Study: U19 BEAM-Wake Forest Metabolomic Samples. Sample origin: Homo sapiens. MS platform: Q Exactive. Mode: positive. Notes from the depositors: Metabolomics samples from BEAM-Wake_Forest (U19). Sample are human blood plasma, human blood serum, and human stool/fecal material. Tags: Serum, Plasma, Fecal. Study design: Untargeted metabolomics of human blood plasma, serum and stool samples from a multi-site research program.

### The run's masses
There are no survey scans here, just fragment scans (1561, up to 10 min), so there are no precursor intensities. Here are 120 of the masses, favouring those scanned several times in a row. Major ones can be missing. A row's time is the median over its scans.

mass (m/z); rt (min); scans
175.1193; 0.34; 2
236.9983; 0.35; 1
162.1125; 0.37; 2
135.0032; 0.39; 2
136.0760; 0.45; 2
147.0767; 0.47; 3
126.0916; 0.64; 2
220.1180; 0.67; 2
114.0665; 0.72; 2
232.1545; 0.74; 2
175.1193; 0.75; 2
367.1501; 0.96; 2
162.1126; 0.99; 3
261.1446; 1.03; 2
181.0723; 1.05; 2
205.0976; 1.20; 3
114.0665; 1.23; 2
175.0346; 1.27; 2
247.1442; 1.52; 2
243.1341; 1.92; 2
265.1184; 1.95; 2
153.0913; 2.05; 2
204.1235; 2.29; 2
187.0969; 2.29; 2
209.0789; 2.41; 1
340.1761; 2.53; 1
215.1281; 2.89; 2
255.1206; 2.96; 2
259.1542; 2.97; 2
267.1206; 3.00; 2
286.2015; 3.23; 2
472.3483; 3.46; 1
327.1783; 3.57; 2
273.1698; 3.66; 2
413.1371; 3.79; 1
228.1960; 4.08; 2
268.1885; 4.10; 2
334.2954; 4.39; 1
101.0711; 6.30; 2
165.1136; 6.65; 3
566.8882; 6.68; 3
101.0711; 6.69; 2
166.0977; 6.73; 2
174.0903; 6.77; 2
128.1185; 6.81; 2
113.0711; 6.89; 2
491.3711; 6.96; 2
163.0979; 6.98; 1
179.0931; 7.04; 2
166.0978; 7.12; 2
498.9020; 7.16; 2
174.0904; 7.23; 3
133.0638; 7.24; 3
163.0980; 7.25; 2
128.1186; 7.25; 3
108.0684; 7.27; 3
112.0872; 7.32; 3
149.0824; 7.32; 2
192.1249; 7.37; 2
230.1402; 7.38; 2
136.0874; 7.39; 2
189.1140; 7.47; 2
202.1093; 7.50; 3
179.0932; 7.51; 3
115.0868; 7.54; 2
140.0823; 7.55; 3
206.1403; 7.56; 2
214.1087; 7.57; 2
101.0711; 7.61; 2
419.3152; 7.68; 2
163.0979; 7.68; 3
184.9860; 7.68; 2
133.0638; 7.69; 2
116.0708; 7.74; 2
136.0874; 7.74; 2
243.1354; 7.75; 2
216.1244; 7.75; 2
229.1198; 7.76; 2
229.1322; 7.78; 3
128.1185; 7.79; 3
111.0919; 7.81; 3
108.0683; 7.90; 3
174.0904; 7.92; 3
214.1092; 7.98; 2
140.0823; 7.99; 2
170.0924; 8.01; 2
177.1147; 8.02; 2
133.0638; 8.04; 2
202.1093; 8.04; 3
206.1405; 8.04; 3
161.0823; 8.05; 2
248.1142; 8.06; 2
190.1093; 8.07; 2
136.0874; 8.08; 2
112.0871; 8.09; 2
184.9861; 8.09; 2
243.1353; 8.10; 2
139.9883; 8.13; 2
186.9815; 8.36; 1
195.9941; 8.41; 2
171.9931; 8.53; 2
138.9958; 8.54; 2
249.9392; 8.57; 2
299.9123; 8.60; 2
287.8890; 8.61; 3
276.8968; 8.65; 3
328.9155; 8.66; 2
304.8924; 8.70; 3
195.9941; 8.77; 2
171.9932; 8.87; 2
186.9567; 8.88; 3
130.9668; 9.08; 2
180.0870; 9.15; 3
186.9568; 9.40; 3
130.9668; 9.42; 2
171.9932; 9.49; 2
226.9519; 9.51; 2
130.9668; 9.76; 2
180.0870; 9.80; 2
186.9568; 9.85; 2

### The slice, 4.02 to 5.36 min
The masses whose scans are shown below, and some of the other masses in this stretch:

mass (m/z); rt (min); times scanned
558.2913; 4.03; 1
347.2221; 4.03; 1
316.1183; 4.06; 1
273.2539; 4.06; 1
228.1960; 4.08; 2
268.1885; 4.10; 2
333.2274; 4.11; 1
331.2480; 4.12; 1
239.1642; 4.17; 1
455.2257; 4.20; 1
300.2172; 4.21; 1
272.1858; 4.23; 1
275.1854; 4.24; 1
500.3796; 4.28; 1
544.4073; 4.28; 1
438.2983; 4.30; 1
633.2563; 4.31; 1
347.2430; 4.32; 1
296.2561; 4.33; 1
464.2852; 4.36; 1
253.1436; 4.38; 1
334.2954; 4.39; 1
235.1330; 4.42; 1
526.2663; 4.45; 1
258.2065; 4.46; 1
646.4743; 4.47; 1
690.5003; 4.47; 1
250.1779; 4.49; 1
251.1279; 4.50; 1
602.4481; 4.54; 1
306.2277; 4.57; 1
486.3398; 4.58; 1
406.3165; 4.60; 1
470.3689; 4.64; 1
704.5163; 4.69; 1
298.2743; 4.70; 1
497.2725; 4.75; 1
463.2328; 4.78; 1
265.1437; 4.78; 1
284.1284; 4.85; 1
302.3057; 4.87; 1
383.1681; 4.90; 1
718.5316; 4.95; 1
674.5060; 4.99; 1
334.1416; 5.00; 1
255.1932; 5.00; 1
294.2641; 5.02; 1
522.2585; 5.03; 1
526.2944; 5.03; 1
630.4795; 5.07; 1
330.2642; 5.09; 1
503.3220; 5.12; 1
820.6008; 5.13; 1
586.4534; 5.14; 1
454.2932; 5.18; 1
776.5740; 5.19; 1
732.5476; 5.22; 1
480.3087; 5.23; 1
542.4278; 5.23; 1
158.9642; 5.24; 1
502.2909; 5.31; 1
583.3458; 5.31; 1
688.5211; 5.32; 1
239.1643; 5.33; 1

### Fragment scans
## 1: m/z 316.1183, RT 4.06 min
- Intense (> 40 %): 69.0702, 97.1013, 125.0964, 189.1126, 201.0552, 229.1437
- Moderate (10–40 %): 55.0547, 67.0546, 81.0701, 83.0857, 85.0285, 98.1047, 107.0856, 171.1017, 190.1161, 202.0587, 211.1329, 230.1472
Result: Tentative composition C17H18NO5+. Estimated probability 0.70.
Annotated peaks: 55.0547: C4H7+ | 67.0546: C5H7+ | 69.0702: C5H9+ | 81.0701: C6H9+ | 83.0857: C6H11+ | 85.0285: C4H5O2+ | 97.1013: C7H13+ | 107.0856: C8H11+ | 125.0964: C8H13O+ | 201.0552: C12H9O3+

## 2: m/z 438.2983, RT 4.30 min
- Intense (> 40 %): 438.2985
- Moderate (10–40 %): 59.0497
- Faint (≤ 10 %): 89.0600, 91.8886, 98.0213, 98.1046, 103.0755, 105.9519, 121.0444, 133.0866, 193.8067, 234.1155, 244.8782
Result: Ion formula C26H41NNaO3+; adduct and structure open. Another ion of the same compound would help confirm this. Estimated probability 0.98.
Annotated peaks: 59.0497: C3H7O+ | 98.0213: C2H5NNaO2+ | 103.0755: C5H11O2+ | 438.2985: C26H41NNaO3+ precursor

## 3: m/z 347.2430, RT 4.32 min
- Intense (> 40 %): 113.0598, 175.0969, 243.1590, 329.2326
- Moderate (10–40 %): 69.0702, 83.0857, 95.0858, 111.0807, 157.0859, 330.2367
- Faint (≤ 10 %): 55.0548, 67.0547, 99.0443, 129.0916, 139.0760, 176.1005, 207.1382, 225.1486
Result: Ion C18H35O6+, likely [M+H]+ of C18H34O6; structure open. Estimated probability 0.96. Class: Fatty Acyls.
Candidates for C18H34O6 [M+H]+, with the chance of each: 0.10 bis(5-hydroxypentyl) octanedioate, O=C(CCCCCCC(=O)OCCCCCO)OCCCCCO | 0.09 bis(3-hydroxy-2,2-dimethylpropyl) octanedioate, CC(C)(CO)COC(=O)CCCCCCC(=O)OCC(C)(C)CO | 0.81 something else
Annotated peaks: 55.0548: C4H7+ | 67.0547: C5H7+ | 69.0702: C5H9+ | 83.0857: C6H11+ | 95.0858: C7H11+ | 99.0443: C5H7O2+ | 111.0807: C7H11O+ | 113.0598: C6H9O2+ | 129.0916: C7H13O2+ | 139.0760: C8H11O2+ | 157.0859: C8H13O3+ | 175.0969: C8H15O4+ | 243.1590: C13H23O4+ | 329.2326: C18H33O5+ loss of H2O

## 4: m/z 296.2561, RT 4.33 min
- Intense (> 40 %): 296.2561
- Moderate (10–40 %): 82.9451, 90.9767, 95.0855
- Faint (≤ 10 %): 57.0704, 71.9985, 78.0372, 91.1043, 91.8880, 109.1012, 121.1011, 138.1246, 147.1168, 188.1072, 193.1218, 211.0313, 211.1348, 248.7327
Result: Tentative composition C16H35NNaO2+. Another ion of the same compound would help confirm this.

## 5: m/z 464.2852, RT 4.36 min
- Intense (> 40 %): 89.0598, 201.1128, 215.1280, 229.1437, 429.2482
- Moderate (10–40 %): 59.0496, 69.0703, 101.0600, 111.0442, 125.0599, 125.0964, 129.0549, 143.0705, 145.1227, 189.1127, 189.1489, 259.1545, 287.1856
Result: Ion C22H42NO9+, likely [M+NH4]+ of C22H38O9; structure open. Estimated probability 0.92.
Annotated peaks: 59.0496: C3H7O+ | 69.0703: C5H9+ | 89.0598: C4H9O2+ | 101.0600: C5H9O2+ | 111.0442: C6H7O2+ | 125.0599: C7H9O2+ | 125.0964: C8H13O+ | 129.0549: C6H9O3+ | 143.0705: C7H11O3+ | 145.1227: C8H17O2+ | 189.1127: C9H17O4+ | 189.1489: C10H21O3+ | 201.1128: C10H17O4+ | 215.1280: C11H19O4+ | 229.1437: C12H21O4+ | 259.1545: C13H23O5+ | 287.1856: C15H27O5+ | 429.2482: C22H37O8+ loss of H2O + NH3

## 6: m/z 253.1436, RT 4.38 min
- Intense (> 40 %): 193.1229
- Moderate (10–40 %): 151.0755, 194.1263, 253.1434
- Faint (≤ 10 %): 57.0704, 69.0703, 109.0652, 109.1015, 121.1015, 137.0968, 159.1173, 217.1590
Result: Ion formula C14H21O4+; adduct and structure open. Estimated probability 0.99.
Annotated peaks: 109.0652: C7H9O+ | 137.0968: C9H13O+ | 151.0755: C9H11O2+ | 159.1173: C12H15+ loss of C2H6O4 | 193.1229: C12H17O2+ loss of C2H4O2 | 253.1434: C14H21O4+ precursor

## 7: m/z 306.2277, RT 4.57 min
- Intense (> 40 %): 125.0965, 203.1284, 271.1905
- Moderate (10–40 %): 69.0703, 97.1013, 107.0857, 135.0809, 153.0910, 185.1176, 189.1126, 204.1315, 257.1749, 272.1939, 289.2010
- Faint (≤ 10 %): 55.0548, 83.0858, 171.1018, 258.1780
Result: Ion C15H32NO5+, likely [M+NH4]+ of C15H28O5; structure open. Estimated probability 1.00.
Candidates for C15H28O5 [M+NH4]+, with the chance of each: 0.12 COC(=O)CCCCCCCC(=O)OCC(C)(C)CO (in silico) | 0.09 neopentyl glycol sebacate, CC(C)(CO)COC(=O)CCCCCCCCC(=O)O | 0.79 something else
Annotated peaks: 55.0548: C4H7+ | 69.0703: C5H9+ | 83.0858: C6H11+ | 97.1013: C7H13+ | 107.0857: C8H11+ | 125.0965: C8H13O+ | 135.0809: C9H11O+ | 153.0910: C9H13O2+ | 189.1126: C9H17O4+ | 203.1284: C10H19O4+ | 257.1749: C14H25O4+ | 271.1905: C15H27O4+ loss of H2O + NH3 | 289.2010: C15H29O5+ loss of NH3

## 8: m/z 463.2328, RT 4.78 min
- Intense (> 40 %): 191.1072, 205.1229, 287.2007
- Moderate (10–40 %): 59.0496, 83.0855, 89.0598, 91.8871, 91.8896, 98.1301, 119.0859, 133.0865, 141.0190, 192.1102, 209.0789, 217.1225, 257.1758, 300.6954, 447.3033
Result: Tentative composition C25H35O8+. Estimated probability 0.66.
Annotated peaks: 59.0496: C3H7O+ | 83.0855: C6H11+ | 89.0598: C4H9O2+ | 119.0859: C9H11+ | 133.0865: C6H13O3+ | 141.0190: C6H5O4+ | 191.1072: C12H15O2+ | 205.1229: C13H17O2+ | 217.1225: C14H17O2+ | 257.1758: C14H25O4+ | 287.2007: C19H27O2+

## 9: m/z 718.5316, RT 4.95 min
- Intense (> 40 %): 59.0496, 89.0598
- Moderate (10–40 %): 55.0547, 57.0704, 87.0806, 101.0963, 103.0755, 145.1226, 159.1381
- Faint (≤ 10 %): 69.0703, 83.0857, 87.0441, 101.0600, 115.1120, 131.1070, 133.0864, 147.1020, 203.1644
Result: Ion C35H76NO13+, likely [M+NH4]+ of C35H72O13; structure open. Estimated probability 0.96. Class: Organooxygen compounds.
Annotated peaks: 55.0547: C4H7+ | 57.0704: C4H9+ | 59.0496: C3H7O+ | 69.0703: C5H9+ | 83.0857: C6H11+ | 87.0441: C4H7O2+ | 87.0806: C5H11O+ | 89.0598: C4H9O2+ | 101.0600: C5H9O2+ | 101.0963: C6H13O+ | 103.0755: C5H11O2+ | 115.1120: C7H15O+ | 131.1070: C7H15O2+ | 133.0864: C6H13O3+ | 145.1226: C8H17O2+ | 147.1020: C7H15O3+ | 159.1381: C9H19O2+ | 203.1644: C11H23O3+

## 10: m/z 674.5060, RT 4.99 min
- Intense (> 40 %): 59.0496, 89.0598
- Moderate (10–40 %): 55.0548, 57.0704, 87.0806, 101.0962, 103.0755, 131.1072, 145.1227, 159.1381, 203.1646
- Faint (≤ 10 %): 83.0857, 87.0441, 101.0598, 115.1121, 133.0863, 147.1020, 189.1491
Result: Ion C33H72NO12+, likely [M+NH4]+ of C33H68O12; structure open. Estimated probability 0.92. Class: Organooxygen compounds.
Annotated peaks: 55.0548: C4H7+ | 57.0704: C4H9+ | 59.0496: C3H7O+ | 83.0857: C6H11+ | 87.0441: C4H7O2+ | 87.0806: C5H11O+ | 89.0598: C4H9O2+ | 101.0598: C5H9O2+ | 101.0962: C6H13O+ | 103.0755: C5H11O2+ | 115.1121: C7H15O+ | 131.1072: C7H15O2+ | 133.0863: C6H13O3+ | 145.1227: C8H17O2+ | 147.1020: C7H15O3+ | 159.1381: C9H19O2+ | 189.1491: C10H21O3+ | 203.1646: C11H23O3+

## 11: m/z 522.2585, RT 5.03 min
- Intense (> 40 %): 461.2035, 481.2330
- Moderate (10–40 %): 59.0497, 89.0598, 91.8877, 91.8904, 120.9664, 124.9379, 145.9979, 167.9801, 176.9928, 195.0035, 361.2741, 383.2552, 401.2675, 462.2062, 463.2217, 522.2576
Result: Low-mass fragments fit 89.0598 C4H9O2+, 59.0497 C3H7O+. Possible markers: 89.0598 (polyethylene glycol unit). Formula: undetermined. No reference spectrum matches.

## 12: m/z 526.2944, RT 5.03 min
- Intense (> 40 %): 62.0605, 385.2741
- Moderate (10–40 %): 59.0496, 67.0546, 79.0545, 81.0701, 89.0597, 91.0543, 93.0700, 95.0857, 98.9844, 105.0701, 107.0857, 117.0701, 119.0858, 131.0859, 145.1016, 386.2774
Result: [M+H]+ of LPE 22:6, C27H44NO7P (rule-based lipid annotation). The chain is known only by its carbons and double bonds.
Annotated peaks: 59.0496: C3H7O+ | 62.0605: C2H8NO+ | 67.0546: C5H7+ | 79.0545: C6H7+ | 81.0701: C6H9+ | 91.0543: C7H7+ | 93.0700: C7H9+ | 95.0857: C7H11+ | 98.9844: H4O4P+ | 105.0701: C8H9+ | 107.0857: C8H11+ | 117.0701: C9H9+ | 119.0858: C9H11+ | 131.0859: C10H11+ | 145.1016: C11H13+ | 385.2741: C25H37O3+

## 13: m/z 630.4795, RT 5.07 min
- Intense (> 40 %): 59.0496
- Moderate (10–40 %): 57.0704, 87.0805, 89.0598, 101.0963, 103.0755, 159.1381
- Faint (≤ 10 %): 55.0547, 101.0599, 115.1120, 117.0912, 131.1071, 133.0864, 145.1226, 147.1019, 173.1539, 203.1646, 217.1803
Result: Ion C31H68NO11+, likely [M+NH4]+ of C31H64O11; structure open. Estimated probability 0.96. Class: Organooxygen compounds.
Annotated peaks: 55.0547: C4H7+ | 57.0704: C4H9+ | 59.0496: C3H7O+ | 87.0805: C5H11O+ | 89.0598: C4H9O2+ | 101.0599: C5H9O2+ | 101.0963: C6H13O+ | 103.0755: C5H11O2+ | 115.1120: C7H15O+ | 131.1071: C7H15O2+ | 133.0864: C6H13O3+ | 145.1226: C8H17O2+ | 147.1019: C7H15O3+ | 159.1381: C9H19O2+ | 173.1539: C10H21O2+ | 203.1646: C11H23O3+

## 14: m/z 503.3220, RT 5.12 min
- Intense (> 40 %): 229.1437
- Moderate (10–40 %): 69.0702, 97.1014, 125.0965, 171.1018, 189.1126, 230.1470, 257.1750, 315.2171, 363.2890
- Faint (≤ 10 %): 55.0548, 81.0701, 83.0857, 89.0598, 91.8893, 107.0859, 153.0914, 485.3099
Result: Ion C26H47O9+, likely [M+H]+ of C26H46O9; structure open. Estimated probability 0.79.
Annotated peaks: 55.0548: C4H7+ | 69.0702: C5H9+ | 81.0701: C6H9+ | 83.0857: C6H11+ | 89.0598: C4H9O2+ | 97.1014: C7H13+ | 107.0859: C8H11+ | 125.0965: C8H13O+ | 153.0914: C9H13O2+ | 171.1018: C9H15O3+ | 189.1126: C9H17O4+ | 229.1437: C12H21O4+ | 257.1750: C14H25O4+ | 315.2171: C17H31O5+ | 363.2890: C23H39O3+

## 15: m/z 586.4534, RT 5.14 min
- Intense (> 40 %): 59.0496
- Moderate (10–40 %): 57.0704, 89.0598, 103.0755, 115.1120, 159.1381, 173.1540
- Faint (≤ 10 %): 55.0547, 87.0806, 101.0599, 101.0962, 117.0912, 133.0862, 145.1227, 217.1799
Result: Ion C29H64NO10+, likely [M+NH4]+ of C29H60O10; structure open. Estimated probability 0.90. Class: Organooxygen compounds.
Annotated peaks: 57.0704: C4H9+ | 59.0496: C3H7O+ | 87.0806: C5H11O+ | 89.0598: C4H9O2+ | 101.0962: C6H13O+ | 103.0755: C5H11O2+ | 115.1120: C7H15O+ | 117.0912: C6H13O2+ | 133.0862: C6H13O3+ | 159.1381: C9H19O2+ | 173.1540: C10H21O2+

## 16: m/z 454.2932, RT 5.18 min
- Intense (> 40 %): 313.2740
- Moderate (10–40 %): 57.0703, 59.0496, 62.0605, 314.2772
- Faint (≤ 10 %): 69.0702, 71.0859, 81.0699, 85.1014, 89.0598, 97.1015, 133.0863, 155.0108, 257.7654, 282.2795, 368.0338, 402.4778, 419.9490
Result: LPE 16:0, C21H44NO7P, [M+H]+; lysophosphatidylethanolamine by its class-specific fragments. Branching and the place of the chain on the backbone are not determined.
Annotated peaks: 57.0703: C4H9+ | 59.0496: C3H7O+ | 62.0605: C2H8NO+ | 71.0859: C5H11+ | 81.0699: C6H9+ | 85.1014: C6H13+ | 89.0598: C4H9O2+ | 97.1015: C7H13+ | 133.0863: C6H13O3+ | 155.0108: C3H8O5P+ | 282.2795: C18H36NO+ | 313.2740: C19H37O3+

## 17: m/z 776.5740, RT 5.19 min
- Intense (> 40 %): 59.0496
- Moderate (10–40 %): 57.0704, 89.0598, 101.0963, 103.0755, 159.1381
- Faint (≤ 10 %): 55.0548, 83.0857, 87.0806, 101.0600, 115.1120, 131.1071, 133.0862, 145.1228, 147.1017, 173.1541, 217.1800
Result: Ion C38H82NO14+, likely [M+NH4]+ of C38H78O14; structure open. Estimated probability 0.79.
Annotated peaks: 55.0548: C4H7+ | 57.0704: C4H9+ | 59.0496: C3H7O+ | 87.0806: C5H11O+ | 89.0598: C4H9O2+ | 101.0600: C5H9O2+ | 101.0963: C6H13O+ | 103.0755: C5H11O2+ | 115.1120: C7H15O+ | 131.1071: C7H15O2+ | 133.0862: C6H13O3+ | 145.1228: C8H17O2+ | 147.1017: C7H15O3+ | 159.1381: C9H19O2+ | 217.1800: C12H25O3+

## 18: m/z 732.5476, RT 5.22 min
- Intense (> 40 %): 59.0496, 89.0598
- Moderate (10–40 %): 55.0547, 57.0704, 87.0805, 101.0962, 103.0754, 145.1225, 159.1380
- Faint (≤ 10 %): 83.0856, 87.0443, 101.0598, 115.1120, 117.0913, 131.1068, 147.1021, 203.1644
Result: Ion C36H78NO13+, likely [M+NH4]+ of C36H74O13; structure open. Estimated probability 0.93. Class: Organooxygen compounds.
Annotated peaks: 55.0547: C4H7+ | 57.0704: C4H9+ | 59.0496: C3H7O+ | 83.0856: C6H11+ | 87.0805: C5H11O+ | 89.0598: C4H9O2+ | 101.0598: C5H9O2+ | 101.0962: C6H13O+ | 103.0754: C5H11O2+ | 115.1120: C7H15O+ | 131.1068: C7H15O2+ | 145.1225: C8H17O2+ | 147.1021: C7H15O3+ | 159.1380: C9H19O2+ | 203.1644: C11H23O3+

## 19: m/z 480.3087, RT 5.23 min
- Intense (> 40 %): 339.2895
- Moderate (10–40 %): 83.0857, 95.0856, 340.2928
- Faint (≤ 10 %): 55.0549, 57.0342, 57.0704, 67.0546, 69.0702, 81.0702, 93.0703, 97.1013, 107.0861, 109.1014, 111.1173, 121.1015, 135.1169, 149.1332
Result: LPE 18:1, C23H46NO7P, [M+H]+; lysophosphatidylethanolamine by its class-specific fragments. The chain is known only by its carbons and double bonds.
Annotated peaks: 55.0549: C4H7+ | 57.0342: C3H5O+ | 57.0704: C4H9+ | 67.0546: C5H7+ | 69.0702: C5H9+ | 81.0702: C6H9+ | 83.0857: C6H11+ | 93.0703: C7H9+ | 95.0856: C7H11+ | 97.1013: C7H13+ | 107.0861: C8H11+ | 109.1014: C8H13+ | 121.1015: C9H13+ | 135.1169: C10H15+ | 339.2895: C21H39O3+

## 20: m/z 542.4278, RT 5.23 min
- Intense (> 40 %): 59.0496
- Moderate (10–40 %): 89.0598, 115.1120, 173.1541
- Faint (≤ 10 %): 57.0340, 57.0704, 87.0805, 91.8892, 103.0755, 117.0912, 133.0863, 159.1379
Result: Low-mass fragments fit 173.1541 C10H21O2+, 159.1379 C9H19O2+, 117.0912 C6H13O2+, 115.1120 C7H15O+, 103.0755 C5H11O2+, 89.0598 C4H9O2+, 59.0496 C3H7O+, 57.0704 C4H9+. Formula: undetermined. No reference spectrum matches.

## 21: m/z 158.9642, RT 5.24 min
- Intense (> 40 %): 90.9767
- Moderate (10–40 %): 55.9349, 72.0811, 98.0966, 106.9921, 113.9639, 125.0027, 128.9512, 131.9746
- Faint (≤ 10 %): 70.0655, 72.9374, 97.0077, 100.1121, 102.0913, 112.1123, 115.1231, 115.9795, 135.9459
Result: Reads as salt cluster ion. A better scan would help confirm this. Estimated probability 0.78.

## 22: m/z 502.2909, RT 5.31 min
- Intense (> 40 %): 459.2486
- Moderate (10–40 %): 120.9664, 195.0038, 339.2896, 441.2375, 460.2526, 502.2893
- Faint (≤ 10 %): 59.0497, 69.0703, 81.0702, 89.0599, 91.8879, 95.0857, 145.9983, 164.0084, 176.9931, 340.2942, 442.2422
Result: Comes out with scan 19, and the two masses fit one molecule, C23H46NO7P, as [M+H]+ there and [M+Na]+ here. So this ion is probably C23H46NNaO7P+.
Annotated peaks: 59.0497: C3H7O+ | 69.0703: C5H9+ | 81.0702: C6H9+ | 89.0599: C4H9O2+ | 95.0857: C7H11+ | 145.9983: C2H6NNaO3P+ | 164.0084: C2H8NNaO4P+ | 176.9931: C3H7NaO5P+ | 195.0038: C3H9NaO6P+ | 339.2896: C21H39O3+ | 441.2375: C21H39NaO6P+ loss of C2H7NO | 459.2486: C21H41NaO7P+ loss of C2H5N | 502.2893: C23H46NNaO7P+ precursor

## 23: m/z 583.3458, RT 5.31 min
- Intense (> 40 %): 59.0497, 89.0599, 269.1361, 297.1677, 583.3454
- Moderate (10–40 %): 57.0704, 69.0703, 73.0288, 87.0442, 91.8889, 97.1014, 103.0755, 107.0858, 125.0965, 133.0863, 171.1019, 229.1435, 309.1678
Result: Ion C29H52NaO10+, likely [M+Na]+ of C29H52O10; structure open. Estimated probability 0.91.
Annotated peaks: 57.0704: C4H9+ | 59.0497: C3H7O+ | 69.0703: C5H9+ | 73.0288: C3H5O2+ | 87.0442: C4H7O2+ | 89.0599: C4H9O2+ | 97.1014: C7H13+ | 103.0755: C5H11O2+ | 107.0858: C8H11+ | 125.0965: C8H13O+ | 133.0863: C6H13O3+ | 171.1019: C9H15O3+ | 229.1435: C12H21O4+ | 269.1361: C12H22NaO5+ | 297.1677: C14H26NaO5+ | 309.1678: C15H26NaO5+ | 583.3454: C29H52NaO10+ precursor

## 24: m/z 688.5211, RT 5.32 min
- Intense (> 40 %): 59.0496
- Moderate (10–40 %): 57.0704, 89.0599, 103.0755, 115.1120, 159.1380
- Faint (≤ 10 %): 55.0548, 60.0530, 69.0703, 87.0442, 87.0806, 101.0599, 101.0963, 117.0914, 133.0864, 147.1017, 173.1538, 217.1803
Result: Ion C34H74NO12+, likely [M+NH4]+ of C34H70O12; structure open. Estimated probability 0.88. Class: Organooxygen compounds.
Annotated peaks: 57.0704: C4H9+ | 59.0496: C3H7O+ | 87.0806: C5H11O+ | 89.0599: C4H9O2+ | 101.0963: C6H13O+ | 103.0755: C5H11O2+ | 115.1120: C7H15O+ | 117.0914: C6H13O2+ | 159.1380: C9H19O2+ | 173.1538: C10H21O2+

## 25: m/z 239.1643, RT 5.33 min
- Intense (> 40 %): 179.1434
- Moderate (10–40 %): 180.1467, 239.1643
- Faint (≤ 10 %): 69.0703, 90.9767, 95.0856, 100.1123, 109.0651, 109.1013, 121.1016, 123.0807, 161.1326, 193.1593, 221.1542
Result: Ion formula C14H23O3+; adduct and structure open. Estimated probability 1.00.
Annotated peaks: 69.0703: C5H9+ | 95.0856: C7H11+ | 109.1013: C8H13+ | 123.0807: C8H11O+ | 179.1434: C12H19O+ loss of C2H4O2 | 193.1593: C13H21O+ loss of CH2O2 | 221.1542: C14H21O2+ loss of H2O | 239.1643: C14H23O3+ precursor

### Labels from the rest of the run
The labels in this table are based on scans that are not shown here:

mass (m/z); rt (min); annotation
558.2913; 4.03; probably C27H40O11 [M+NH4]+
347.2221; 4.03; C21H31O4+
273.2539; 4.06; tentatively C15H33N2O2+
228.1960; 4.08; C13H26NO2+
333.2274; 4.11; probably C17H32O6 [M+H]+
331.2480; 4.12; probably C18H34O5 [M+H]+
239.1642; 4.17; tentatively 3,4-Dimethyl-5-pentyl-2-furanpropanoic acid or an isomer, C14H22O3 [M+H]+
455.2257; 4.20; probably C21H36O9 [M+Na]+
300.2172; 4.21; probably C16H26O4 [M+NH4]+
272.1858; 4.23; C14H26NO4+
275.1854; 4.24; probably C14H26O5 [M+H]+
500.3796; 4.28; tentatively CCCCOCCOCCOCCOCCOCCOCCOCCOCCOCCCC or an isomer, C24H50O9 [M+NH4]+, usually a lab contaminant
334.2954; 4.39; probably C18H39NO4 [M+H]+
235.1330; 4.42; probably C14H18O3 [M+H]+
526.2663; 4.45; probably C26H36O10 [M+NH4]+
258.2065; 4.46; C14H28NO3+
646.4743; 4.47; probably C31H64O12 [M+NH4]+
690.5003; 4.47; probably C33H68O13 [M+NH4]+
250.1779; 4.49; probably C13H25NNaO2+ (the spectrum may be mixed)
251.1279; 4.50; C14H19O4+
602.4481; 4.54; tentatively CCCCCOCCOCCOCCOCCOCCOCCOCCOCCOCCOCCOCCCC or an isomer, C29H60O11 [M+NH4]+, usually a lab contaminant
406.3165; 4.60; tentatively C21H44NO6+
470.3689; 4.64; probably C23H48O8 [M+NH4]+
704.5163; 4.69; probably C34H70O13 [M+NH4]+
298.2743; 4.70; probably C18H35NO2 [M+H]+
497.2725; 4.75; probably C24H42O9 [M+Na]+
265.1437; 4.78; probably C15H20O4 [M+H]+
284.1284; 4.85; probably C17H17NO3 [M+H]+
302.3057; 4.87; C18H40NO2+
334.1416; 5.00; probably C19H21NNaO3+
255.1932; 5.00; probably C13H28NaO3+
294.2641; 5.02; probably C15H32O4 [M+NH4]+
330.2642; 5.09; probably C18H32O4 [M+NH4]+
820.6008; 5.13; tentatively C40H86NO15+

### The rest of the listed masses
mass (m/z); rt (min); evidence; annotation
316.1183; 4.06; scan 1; tentatively C17H18NO5+
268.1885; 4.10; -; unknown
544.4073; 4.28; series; likely an ethoxylated polymer, one of a series 44.026 Da apart in neutral mass
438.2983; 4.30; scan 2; probably C26H41NNaO3+
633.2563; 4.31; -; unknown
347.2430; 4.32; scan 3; probably C18H34O6 [M+H]+
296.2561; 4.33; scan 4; tentatively C16H35NNaO2+
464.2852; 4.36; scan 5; probably C22H38O9 [M+NH4]+
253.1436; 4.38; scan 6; C14H21O4+
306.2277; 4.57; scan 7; probably C15H28O5 [M+NH4]+
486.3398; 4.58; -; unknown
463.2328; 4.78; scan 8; tentatively C25H35O8+
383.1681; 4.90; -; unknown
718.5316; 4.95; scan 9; probably C35H72O13 [M+NH4]+, in a PEG-type series, so probably a contaminant
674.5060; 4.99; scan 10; probably C33H68O12 [M+NH4]+, in a PEG-type series, so probably a contaminant
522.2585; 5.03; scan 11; unknown
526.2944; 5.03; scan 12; LPE 22:6, C27H44NO7P [M+H]+
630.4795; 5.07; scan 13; probably C31H64O11 [M+NH4]+, in a PEG-type series, so probably a contaminant
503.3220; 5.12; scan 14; probably C26H46O9 [M+H]+
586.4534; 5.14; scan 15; probably C29H60O10 [M+NH4]+, in a PEG-type series, so probably a contaminant
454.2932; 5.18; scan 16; LPE 16:0, C21H44NO7P [M+H]+
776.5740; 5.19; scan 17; probably C38H78O14 [M+NH4]+
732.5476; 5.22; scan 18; probably C36H74O13 [M+NH4]+
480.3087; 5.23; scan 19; LPE 18:1, C23H46NO7P [M+H]+
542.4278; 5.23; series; likely an ethoxylated polymer, one of a series 44.026 Da apart in neutral mass
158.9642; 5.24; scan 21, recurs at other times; probably a salt cluster ion (perhaps background, or a peak's tail)
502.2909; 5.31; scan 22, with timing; probably [M+Na]+ of the molecule that gives 480.3087 (LPE 18:1)
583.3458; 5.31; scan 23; probably C29H52O10 [M+Na]+
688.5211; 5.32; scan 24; probably C34H70O12 [M+NH4]+
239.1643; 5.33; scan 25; C14H23O3+

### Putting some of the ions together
- At 5.23 min, 2 masses probably come from one molecule, LPE 18:1 (C23H46NO7P): 480.3087 [M+H]+ and 502.2909 [M+Na]+.